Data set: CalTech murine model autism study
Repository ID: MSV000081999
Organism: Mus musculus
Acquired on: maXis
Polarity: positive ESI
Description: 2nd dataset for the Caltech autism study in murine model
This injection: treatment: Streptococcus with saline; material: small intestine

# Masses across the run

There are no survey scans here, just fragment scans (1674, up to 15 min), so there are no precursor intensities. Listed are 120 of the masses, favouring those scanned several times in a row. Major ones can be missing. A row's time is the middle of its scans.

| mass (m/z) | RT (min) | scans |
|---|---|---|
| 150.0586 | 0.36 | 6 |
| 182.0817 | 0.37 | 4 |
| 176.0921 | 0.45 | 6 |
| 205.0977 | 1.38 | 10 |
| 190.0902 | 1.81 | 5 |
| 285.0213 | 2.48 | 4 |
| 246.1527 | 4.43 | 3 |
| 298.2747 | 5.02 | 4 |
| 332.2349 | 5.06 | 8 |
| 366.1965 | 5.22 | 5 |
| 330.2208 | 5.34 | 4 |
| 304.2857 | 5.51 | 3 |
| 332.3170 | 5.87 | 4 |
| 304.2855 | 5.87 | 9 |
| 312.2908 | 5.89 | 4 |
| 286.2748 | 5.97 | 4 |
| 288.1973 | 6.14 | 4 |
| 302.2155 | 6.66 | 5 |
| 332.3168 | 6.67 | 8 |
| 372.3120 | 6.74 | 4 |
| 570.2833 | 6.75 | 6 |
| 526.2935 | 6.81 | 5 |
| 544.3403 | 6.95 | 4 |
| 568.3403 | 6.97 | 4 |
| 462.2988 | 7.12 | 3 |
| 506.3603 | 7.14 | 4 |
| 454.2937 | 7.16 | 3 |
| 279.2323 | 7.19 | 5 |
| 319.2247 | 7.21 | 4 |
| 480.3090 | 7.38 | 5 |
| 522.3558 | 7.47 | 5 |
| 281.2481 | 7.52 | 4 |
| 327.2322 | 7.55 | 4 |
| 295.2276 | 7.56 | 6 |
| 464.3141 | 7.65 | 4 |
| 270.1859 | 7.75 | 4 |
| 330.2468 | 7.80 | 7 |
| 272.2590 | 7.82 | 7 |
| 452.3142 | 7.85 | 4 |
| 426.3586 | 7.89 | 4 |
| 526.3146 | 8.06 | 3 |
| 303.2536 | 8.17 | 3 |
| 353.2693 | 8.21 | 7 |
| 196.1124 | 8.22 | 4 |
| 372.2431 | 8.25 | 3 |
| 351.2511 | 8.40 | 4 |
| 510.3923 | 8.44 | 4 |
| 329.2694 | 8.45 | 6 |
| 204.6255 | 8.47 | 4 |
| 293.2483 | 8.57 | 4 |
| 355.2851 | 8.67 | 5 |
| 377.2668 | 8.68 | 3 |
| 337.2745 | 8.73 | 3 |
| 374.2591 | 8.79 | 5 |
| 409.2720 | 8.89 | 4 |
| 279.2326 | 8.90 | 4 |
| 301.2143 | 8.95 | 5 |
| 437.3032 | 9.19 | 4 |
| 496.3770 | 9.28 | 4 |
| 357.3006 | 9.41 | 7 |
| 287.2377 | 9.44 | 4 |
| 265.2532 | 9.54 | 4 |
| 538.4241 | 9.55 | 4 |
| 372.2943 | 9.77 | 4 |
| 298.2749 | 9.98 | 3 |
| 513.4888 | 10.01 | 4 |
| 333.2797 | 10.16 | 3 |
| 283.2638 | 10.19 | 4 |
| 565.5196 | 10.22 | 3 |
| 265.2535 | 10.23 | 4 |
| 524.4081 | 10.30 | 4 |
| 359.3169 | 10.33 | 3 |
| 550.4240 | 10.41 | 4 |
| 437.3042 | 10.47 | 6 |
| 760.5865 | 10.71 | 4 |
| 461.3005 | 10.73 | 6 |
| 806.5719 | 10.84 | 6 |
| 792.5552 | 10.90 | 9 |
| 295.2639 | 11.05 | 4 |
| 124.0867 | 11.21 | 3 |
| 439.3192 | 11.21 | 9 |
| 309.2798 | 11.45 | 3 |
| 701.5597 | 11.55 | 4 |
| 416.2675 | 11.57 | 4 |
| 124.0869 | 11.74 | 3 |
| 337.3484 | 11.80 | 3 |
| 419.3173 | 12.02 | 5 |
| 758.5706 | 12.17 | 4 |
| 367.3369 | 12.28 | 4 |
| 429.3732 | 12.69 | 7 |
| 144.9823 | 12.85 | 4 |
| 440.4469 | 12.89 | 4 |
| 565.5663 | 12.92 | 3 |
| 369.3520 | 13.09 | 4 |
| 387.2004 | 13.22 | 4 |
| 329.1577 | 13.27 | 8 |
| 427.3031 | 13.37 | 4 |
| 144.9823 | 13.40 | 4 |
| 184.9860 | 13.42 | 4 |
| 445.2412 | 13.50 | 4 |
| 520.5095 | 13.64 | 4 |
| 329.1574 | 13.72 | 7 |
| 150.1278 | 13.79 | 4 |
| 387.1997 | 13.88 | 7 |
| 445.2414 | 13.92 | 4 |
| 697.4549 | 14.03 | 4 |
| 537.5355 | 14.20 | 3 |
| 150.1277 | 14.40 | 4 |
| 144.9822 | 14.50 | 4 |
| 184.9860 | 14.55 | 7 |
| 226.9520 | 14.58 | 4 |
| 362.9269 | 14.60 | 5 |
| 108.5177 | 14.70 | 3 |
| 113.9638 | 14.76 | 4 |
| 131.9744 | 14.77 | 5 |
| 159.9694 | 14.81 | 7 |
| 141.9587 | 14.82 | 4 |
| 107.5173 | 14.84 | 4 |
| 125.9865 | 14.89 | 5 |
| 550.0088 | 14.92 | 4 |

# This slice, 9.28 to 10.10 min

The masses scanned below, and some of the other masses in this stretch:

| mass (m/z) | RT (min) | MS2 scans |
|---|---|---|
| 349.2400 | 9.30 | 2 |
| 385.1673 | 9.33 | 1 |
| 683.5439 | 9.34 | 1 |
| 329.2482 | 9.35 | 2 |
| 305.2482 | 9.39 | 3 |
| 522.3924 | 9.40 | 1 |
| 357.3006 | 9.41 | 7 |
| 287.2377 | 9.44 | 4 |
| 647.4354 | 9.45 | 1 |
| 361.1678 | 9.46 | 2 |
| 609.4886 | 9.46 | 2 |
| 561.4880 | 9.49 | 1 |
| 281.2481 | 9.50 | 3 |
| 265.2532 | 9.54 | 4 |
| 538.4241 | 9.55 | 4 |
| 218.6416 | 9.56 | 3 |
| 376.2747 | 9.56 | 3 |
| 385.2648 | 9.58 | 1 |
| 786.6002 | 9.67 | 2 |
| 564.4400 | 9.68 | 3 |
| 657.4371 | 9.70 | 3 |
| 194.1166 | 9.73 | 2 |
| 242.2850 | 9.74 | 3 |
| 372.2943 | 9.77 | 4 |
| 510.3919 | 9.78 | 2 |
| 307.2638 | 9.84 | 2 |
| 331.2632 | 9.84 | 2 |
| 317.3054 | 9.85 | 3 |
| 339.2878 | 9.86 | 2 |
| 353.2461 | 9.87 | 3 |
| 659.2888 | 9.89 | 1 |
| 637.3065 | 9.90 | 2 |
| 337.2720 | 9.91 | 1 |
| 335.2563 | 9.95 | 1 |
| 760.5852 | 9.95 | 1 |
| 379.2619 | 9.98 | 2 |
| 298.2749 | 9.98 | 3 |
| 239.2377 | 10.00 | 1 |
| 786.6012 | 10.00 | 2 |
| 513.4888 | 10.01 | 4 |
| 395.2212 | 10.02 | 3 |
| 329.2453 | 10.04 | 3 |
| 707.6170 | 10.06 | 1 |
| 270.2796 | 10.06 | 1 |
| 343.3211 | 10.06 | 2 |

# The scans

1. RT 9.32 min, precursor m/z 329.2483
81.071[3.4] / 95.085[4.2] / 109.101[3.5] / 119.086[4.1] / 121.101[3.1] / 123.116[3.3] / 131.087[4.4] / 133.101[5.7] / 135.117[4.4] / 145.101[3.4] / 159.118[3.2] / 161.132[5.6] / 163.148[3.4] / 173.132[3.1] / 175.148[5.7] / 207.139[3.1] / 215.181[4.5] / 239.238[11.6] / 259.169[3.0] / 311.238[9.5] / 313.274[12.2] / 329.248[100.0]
Ion formula C22H33O2+; adduct and structure open.
Peak formulas, by exact mass:
329.248: precursor
311.238: C22H31O+ loss of H2O
259.169: C17H23O2+ loss of C5H10
207.139: C13H19O2+ loss of C9H14
175.148: C13H19+ loss of C9H14O2
173.132: C13H17+ loss of C9H16O2
163.148: C12H19+ loss of C10H14O2
161.132: C12H17+ loss of C10H16O2
145.101: C11H13+ loss of C11H20O2
135.117: C10H15+ loss of C12H18O2
133.101: C10H13+ loss of C12H20O2
123.116: C9H15+
121.101: C9H13+
119.086: C9H11+
109.101: C8H13+
95.085: C7H11+
81.071: C6H9+

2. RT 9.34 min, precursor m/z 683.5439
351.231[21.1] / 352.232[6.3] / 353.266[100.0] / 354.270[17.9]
Ion formula C38H76NaO8+; adduct and structure open.
Peak formulas, by exact mass:
353.266: C19H38NaO4+

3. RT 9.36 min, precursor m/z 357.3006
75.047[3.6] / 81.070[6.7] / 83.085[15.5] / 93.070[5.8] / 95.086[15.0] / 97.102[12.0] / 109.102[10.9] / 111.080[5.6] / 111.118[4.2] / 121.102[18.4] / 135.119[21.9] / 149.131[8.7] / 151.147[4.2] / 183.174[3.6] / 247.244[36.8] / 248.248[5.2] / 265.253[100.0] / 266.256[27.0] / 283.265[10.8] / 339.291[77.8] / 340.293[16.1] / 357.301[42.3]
Ion formula probably C21H41O4+. A better scan would help confirm this.

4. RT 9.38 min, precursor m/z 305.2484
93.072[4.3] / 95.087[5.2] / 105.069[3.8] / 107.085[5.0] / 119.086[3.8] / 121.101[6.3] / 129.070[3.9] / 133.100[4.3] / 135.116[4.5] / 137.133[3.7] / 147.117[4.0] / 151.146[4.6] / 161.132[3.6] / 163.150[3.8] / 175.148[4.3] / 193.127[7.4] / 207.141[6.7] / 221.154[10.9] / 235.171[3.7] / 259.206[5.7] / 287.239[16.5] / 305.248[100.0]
C20H33O2+; most likely C20H32O2 as [M+H]+. No structure assigned.

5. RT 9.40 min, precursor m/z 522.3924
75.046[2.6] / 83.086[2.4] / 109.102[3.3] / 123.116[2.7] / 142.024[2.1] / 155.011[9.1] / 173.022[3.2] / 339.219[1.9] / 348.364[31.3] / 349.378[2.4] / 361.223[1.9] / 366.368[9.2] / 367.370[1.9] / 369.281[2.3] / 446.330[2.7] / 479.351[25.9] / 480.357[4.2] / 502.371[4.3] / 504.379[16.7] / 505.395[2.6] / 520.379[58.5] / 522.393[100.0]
Ion formula probably C27H57NO6P+.

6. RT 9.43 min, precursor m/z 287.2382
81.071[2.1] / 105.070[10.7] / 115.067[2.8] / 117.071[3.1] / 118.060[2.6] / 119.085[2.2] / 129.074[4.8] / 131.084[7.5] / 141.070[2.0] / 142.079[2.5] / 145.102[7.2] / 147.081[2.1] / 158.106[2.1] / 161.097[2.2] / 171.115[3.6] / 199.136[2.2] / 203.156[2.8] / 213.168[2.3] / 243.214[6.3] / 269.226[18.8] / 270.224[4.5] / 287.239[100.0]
Appears at about the same time as scan 4, and together they fit one molecule, C20H32O2, as [M+H]+ there and [M+H-H2O]+ here. From this scan alone: Low-mass fragments fit 105.070 C8H9+.

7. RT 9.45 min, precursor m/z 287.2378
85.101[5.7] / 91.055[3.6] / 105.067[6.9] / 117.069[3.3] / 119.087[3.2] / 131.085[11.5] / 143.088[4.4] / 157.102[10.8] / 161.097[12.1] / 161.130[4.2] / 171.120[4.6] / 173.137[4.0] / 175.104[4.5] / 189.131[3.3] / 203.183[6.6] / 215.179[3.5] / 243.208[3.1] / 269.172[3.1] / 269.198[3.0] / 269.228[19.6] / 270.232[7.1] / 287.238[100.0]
Appears at about the same time as scan 4, and the two masses fit one molecule, C20H32O2, as [M+H]+ there and [M+H-H2O]+ here. That would make the ion C20H31O+.

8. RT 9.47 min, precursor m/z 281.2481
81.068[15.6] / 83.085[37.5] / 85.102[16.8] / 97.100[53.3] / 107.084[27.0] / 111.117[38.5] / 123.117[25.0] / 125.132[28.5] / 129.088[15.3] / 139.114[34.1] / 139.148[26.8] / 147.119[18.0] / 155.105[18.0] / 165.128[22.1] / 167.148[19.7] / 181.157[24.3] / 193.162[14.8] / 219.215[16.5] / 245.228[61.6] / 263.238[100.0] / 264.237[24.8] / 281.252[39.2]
Losses from the precursor: H2O to 263.238, 2 H2O to 245.228. Low-mass fragments fit 139.148 C10H19+, 125.132 C9H17+, 123.117 C9H15+, 111.117 C8H15+, 85.102 C6H13+, 83.085 C6H11+.

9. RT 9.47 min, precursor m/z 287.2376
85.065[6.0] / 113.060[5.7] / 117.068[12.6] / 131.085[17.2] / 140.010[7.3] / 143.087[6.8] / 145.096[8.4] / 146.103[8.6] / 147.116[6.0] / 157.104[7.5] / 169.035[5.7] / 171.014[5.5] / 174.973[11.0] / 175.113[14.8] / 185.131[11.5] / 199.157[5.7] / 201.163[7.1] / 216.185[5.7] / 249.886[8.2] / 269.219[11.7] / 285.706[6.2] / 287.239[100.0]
Appears at about the same time as scan 4, and together they fit one molecule, C20H32O2, as [M+H]+ there and [M+H-H2O]+ here. Going by this scan only: Low-mass fragments fit 131.085 C10H11+, 85.065 C5H9O+.

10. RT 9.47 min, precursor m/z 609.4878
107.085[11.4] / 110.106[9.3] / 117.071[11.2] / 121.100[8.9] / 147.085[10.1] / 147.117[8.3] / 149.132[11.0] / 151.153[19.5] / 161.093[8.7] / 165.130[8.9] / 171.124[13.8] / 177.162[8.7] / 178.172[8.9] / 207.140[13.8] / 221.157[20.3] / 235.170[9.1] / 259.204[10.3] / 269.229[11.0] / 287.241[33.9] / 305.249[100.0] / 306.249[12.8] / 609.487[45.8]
Comes out with scan 4, and together they fit one molecule, C20H32O2, as [M+H]+ there and [2M+H]+ here. The ion is then C40H65O4+.

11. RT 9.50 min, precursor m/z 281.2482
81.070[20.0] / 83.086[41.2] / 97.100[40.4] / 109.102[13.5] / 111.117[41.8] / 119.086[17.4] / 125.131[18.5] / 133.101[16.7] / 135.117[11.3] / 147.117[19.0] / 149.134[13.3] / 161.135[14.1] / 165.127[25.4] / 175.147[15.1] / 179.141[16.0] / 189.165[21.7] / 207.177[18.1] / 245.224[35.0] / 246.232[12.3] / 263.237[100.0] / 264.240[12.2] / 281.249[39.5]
C18H33O2+; most likely C18H32O2 as [M+H]+. No structure assigned. Class: Fatty Acyls.
Peak formulas, by exact mass:
281.249: precursor
263.237: C18H31O+ loss of H2O
165.127: C11H17O+ loss of C7H16O
147.117: C11H15+
135.117: C10H15+ loss of C8H18O2
133.101: C10H13+
119.086: C9H11+
111.117: C8H15+ loss of C10H18O2
109.102: C8H13+ loss of C10H20O2
97.100: C7H13+ loss of C11H20O2
83.086: C6H11+ loss of C12H22O2
81.070: C6H9+

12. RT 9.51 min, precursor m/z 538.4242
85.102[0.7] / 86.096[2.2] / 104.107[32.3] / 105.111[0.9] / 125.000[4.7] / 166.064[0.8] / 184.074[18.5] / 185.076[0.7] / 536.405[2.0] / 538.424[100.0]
A weak lead: LPC O-20:0, C28H60NO6P, [M+H]+.
Peak formulas, by exact mass:
538.424: precursor
184.074: C5H15NO4P+
125.000: C2H6O4P+
104.107: C5H14NO+
86.096: C5H12N+

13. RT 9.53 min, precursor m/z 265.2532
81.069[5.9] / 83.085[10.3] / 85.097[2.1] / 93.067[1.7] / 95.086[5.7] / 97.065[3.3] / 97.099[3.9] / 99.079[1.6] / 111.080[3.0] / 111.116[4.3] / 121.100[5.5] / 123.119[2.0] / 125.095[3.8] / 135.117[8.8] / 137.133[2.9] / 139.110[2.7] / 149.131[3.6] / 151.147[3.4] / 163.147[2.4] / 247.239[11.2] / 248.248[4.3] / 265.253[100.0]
Ion formula C18H33O+; adduct and structure open. A better scan would help confirm this.

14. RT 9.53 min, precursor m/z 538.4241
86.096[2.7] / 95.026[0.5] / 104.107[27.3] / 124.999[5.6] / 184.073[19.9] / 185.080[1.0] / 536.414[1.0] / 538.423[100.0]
A weak lead: LPC O-20:0, C28H60NO6P, [M+H]+.
Peak formulas, by exact mass:
538.423: precursor
184.073: C5H15NO4P+
104.107: C5H14NO+
86.096: C5H12N+

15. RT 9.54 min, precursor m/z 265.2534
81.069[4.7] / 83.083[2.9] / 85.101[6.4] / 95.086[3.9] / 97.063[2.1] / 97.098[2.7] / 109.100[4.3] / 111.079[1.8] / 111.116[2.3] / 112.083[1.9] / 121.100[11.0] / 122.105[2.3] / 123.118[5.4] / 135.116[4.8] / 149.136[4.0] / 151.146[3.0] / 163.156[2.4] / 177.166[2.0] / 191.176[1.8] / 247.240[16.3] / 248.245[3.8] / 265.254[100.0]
Ion formula C18H33O+; adduct and structure open.

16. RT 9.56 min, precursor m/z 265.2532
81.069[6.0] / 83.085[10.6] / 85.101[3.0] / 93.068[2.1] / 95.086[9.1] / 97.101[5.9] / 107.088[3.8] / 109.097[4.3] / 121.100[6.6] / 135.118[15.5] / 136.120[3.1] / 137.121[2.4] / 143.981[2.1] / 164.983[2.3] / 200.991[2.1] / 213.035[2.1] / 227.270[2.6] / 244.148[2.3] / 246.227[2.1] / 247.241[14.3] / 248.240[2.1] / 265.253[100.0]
Ion formula C18H33O+; adduct and structure open. A better scan would help confirm this.

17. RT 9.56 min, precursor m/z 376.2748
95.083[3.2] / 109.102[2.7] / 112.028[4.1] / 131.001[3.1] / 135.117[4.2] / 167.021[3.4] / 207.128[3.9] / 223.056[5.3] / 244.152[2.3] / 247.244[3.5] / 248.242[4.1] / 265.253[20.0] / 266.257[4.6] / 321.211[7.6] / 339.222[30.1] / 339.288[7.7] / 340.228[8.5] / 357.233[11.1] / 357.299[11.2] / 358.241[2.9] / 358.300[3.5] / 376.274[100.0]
Low-mass fragments fit 135.117 C10H15+, 109.102 C8H13+.

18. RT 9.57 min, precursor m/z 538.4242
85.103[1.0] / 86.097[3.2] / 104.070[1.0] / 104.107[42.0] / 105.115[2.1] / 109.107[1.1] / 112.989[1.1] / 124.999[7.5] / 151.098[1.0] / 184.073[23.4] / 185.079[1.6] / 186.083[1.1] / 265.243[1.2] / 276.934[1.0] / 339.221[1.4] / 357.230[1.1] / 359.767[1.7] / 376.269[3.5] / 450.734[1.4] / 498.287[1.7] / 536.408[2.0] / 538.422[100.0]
A weak lead: LPC O-20:0, C28H60NO6P, [M+H]+. A better scan would help confirm this.
Peak formulas, by exact mass:
538.422: precursor
184.073: C5H15NO4P+
104.107: C5H14NO+
86.097: C5H12N+

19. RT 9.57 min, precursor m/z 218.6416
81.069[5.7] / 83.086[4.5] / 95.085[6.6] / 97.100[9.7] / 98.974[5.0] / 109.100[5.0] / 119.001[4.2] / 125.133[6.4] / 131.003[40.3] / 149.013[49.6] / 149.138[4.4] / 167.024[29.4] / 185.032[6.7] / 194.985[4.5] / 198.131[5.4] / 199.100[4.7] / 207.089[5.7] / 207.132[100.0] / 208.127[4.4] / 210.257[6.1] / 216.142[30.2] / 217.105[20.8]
Unassigned.

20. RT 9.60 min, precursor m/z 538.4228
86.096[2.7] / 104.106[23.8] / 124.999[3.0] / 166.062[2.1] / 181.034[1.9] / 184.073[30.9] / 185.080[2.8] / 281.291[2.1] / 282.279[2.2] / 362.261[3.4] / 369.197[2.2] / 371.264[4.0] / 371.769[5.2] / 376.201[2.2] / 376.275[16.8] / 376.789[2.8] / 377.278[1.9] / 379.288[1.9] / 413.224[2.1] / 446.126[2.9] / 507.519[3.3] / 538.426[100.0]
A weak lead: LPC O-20:0, C28H60NO6P, [M+H]+.
Peak formulas, by exact mass:
538.426: precursor
282.279: C18H36NO+
184.073: C5H15NO4P+
124.999: C2H6O4P+
104.106: C5H14NO+
86.096: C5H12N+

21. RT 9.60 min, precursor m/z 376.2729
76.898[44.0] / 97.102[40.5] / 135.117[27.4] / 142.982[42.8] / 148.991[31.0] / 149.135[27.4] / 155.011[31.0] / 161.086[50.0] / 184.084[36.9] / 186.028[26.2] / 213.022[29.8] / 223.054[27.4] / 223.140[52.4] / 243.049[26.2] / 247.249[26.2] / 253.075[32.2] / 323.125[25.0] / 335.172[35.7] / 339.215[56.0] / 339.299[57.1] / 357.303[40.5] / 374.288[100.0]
Low-mass fragments fit 135.117 C10H15+.

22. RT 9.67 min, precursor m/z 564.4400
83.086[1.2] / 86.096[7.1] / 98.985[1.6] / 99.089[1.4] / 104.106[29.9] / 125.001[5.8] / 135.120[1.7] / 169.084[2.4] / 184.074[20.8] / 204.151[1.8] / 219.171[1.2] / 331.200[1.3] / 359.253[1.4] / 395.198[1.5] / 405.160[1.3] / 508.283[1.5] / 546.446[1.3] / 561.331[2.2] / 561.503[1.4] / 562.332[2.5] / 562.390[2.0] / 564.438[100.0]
Likely the lipid LPC O-22:1 (C30H62NO6P, [M+H]+).
Peak formulas, by exact mass:
564.438: precursor
184.074: C5H15NO4P+
125.001: C2H6O4P+
104.106: C5H14NO+
98.985: H4O4P+
86.096: C5H12N+
83.086: C6H11+

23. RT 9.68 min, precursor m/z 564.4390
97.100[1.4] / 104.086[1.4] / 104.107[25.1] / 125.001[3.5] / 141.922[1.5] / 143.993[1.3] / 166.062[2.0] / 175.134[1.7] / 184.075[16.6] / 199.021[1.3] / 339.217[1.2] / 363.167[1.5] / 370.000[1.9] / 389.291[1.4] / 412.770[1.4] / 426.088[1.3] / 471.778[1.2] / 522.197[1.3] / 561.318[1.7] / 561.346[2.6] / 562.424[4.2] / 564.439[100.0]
Likely the lipid LPC O-22:1 (C30H62NO6P, [M+H]+).

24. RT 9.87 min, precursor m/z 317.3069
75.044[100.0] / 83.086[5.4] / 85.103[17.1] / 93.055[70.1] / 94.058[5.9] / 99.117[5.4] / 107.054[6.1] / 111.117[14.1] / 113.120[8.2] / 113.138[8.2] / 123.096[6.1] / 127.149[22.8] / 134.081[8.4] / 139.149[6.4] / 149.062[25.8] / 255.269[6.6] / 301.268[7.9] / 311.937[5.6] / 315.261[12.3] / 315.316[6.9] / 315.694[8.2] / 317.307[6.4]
A weak lead: MG O-16:0, C19H40O3, [M+H]+. A better scan would help confirm this.
Peak formulas, by exact mass:
317.307: precursor
255.269: C17H35O+ loss of C2H6O2
139.149: C10H19+
127.149: C9H19+ loss of C10H22O3
111.117: C8H15+
99.117: C7H15+
93.055: C3H9O3+
83.086: C6H11+
75.044: C3H7O2+

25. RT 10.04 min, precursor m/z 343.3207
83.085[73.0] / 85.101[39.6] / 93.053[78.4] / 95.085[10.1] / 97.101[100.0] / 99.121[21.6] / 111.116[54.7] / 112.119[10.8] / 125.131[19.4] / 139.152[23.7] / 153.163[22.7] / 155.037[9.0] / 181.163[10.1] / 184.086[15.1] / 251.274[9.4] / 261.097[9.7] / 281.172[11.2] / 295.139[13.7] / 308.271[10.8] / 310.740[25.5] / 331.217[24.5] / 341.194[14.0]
Ion formula C21H43O3+; adduct and structure open.

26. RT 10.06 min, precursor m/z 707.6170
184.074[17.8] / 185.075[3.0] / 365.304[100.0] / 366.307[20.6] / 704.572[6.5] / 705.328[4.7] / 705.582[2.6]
Ion formula C42H84NaO6+; adduct and structure open.

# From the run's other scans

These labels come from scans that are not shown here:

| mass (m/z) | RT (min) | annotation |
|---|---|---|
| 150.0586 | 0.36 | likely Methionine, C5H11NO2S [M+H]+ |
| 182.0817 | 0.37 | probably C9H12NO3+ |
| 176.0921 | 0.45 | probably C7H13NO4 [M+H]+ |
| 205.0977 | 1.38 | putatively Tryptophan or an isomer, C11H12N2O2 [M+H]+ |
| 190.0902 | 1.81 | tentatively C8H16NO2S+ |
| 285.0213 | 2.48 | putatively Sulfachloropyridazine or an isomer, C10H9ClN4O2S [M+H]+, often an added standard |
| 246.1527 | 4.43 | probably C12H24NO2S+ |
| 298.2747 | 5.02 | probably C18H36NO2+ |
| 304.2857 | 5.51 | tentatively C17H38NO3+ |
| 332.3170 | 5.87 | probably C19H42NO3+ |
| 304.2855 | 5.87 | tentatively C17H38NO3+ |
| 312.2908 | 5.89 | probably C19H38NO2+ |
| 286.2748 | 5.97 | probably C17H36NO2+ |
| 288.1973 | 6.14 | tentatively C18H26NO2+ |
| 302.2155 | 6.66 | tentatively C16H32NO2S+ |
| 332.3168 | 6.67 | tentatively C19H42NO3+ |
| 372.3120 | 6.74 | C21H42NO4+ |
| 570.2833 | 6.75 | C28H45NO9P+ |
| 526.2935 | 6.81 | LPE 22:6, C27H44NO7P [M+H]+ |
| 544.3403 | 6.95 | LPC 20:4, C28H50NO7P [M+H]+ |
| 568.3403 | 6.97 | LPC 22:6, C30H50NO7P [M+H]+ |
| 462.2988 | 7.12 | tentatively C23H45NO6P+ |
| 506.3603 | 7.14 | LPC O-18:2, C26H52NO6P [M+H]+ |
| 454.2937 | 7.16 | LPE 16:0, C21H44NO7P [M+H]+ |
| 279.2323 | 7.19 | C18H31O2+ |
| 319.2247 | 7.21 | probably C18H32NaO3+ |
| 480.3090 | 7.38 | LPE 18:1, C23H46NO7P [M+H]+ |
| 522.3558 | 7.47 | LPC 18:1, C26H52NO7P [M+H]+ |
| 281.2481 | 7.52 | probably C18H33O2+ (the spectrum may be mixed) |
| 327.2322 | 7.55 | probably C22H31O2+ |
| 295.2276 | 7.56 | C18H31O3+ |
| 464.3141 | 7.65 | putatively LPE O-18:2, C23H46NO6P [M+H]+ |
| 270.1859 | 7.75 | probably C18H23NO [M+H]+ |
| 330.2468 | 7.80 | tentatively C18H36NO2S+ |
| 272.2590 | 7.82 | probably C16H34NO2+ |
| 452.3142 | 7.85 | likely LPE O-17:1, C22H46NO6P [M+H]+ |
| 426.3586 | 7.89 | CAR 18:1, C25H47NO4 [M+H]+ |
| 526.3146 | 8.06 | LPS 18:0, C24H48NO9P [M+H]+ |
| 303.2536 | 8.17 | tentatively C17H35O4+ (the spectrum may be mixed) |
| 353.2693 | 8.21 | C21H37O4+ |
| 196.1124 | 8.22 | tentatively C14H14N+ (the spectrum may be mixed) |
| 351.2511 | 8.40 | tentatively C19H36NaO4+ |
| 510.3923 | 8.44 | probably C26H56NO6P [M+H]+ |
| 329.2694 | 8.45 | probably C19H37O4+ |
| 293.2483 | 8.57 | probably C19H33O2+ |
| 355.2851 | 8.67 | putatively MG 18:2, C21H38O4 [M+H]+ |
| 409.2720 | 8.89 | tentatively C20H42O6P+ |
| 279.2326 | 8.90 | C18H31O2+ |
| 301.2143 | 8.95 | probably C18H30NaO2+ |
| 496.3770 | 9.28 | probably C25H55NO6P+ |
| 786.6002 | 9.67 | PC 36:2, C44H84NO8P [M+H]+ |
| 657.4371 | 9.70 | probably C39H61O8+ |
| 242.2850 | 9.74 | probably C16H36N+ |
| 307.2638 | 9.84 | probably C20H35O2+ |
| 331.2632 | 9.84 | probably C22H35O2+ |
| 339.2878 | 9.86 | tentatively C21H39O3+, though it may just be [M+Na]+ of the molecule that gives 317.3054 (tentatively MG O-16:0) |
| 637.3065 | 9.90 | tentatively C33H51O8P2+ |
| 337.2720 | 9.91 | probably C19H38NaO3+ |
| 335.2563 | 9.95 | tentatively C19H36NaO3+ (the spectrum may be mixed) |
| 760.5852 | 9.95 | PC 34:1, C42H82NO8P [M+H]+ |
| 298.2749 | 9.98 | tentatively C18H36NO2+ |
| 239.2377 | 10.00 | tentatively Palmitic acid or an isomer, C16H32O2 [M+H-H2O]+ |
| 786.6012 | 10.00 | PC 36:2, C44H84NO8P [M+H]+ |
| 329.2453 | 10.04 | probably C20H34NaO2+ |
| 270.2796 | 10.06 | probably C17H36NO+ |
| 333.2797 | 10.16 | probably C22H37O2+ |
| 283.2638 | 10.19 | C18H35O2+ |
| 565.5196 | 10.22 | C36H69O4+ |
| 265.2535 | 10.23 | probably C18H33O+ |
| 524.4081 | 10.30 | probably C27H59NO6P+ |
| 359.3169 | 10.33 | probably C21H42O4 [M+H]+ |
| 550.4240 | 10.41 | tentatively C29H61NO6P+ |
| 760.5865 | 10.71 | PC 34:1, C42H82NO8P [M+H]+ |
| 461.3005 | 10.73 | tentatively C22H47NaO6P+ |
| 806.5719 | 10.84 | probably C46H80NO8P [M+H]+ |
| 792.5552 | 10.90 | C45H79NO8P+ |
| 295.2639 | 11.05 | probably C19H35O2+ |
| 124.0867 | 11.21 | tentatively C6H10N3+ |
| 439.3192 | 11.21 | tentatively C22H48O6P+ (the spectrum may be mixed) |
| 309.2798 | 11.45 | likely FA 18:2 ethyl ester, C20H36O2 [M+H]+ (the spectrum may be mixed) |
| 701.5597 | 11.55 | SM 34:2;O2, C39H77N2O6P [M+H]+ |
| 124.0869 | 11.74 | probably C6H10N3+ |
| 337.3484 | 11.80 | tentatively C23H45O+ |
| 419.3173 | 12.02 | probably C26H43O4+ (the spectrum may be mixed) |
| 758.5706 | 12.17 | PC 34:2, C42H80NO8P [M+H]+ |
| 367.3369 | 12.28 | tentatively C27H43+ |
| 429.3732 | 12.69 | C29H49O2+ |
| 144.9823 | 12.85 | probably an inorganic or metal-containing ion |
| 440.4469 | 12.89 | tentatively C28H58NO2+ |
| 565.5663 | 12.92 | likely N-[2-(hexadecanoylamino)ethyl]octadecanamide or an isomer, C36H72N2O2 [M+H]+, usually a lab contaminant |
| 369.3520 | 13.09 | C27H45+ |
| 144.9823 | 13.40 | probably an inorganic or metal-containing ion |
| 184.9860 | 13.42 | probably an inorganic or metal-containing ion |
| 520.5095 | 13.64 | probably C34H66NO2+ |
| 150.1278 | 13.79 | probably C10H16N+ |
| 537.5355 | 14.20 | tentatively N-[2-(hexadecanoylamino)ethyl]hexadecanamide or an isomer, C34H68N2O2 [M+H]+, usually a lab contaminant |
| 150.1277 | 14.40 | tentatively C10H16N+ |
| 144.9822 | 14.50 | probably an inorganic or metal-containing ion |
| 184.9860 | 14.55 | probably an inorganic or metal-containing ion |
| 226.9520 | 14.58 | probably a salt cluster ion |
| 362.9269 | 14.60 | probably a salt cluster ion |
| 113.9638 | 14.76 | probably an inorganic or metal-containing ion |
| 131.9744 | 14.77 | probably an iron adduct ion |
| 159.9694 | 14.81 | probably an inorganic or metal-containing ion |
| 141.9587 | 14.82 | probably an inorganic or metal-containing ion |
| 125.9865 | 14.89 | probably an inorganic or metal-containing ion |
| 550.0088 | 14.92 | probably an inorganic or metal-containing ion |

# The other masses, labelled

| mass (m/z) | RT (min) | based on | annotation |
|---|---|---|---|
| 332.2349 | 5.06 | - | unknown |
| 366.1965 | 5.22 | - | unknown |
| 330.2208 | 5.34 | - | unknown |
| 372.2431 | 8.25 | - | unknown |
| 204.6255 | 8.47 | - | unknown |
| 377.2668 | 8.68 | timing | probably [M+Na]+ of the molecule that gives 355.2851 (putatively MG 18:2) |
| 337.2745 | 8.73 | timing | probably [M+H-H2O]+ of the molecule that gives 355.2851 (putatively MG 18:2) |
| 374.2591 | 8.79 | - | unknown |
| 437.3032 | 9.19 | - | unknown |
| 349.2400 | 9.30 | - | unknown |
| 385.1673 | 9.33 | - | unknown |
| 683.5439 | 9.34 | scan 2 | C38H76NaO8+ |
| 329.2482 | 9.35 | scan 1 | C22H33O2+ |
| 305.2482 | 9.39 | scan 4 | probably C20H32O2 [M+H]+ |
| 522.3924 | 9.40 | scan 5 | tentatively C27H57NO6P+ |
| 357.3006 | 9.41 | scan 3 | tentatively C21H41O4+ |
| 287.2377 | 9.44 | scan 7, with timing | probably [M+H-H2O]+ of the molecule that gives 305.2482 (C20H32O2) |
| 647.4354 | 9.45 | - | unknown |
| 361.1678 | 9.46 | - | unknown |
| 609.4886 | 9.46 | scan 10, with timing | probably [2M+H]+ of the molecule that gives 305.2482 (C20H32O2) |
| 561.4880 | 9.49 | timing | probably [2M+H]+ of the molecule that gives 281.2481 (C18H32O2) |
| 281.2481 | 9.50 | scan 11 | probably C18H32O2 [M+H]+ |
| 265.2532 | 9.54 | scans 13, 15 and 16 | probably C18H33O+ |
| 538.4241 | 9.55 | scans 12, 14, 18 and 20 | tentatively LPC O-20:0, C28H60NO6P [M+H]+ |
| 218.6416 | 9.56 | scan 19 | unknown |
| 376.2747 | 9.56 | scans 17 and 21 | unknown |
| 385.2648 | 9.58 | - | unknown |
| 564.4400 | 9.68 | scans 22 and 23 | likely LPC O-22:1, C30H62NO6P [M+H]+ |
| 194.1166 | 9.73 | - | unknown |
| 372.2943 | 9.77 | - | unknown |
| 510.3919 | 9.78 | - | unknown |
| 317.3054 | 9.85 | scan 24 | tentatively MG O-16:0, C19H40O3 [M+H]+ |
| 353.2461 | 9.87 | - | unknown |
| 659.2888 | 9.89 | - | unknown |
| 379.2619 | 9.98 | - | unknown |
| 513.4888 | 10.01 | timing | probably [2M+H]+ of the molecule that gives 239.2377 (tentatively Palmitic acid or an isomer) |
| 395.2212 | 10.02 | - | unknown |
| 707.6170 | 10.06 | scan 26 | C42H84NaO6+ |
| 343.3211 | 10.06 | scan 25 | probably C21H43O3+ |
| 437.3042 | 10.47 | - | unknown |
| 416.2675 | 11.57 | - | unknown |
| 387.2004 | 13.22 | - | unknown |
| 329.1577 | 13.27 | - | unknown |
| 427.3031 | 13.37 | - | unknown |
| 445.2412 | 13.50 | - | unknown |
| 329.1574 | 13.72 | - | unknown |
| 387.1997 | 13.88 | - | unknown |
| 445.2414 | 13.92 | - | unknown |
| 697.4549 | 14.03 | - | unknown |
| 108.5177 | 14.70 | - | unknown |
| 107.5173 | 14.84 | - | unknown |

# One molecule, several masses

- At 8.67 min, 3 masses probably come from one molecule, putatively MG 18:2 (C21H38O4): 355.2851 [M+H]+, 377.2668 [M+Na]+ and 337.2745 [M+H-H2O]+.
- At 9.39 min, 3 masses probably come from one molecule, C20H32O2: 305.2482 [M+H]+, 287.2377 [M+H-H2O]+ and 609.4886 [2M+H]+.
- At 9.50 min, 2 masses probably come from one molecule, C18H32O2: 281.2481 [M+H]+ and 561.4880 [2M+H]+.
- At 10.00 min, 2 masses probably come from one molecule, tentatively Palmitic acid or an isomer (C16H32O2): 239.2377 [M+H-H2O]+ and 513.4888 [2M+H]+.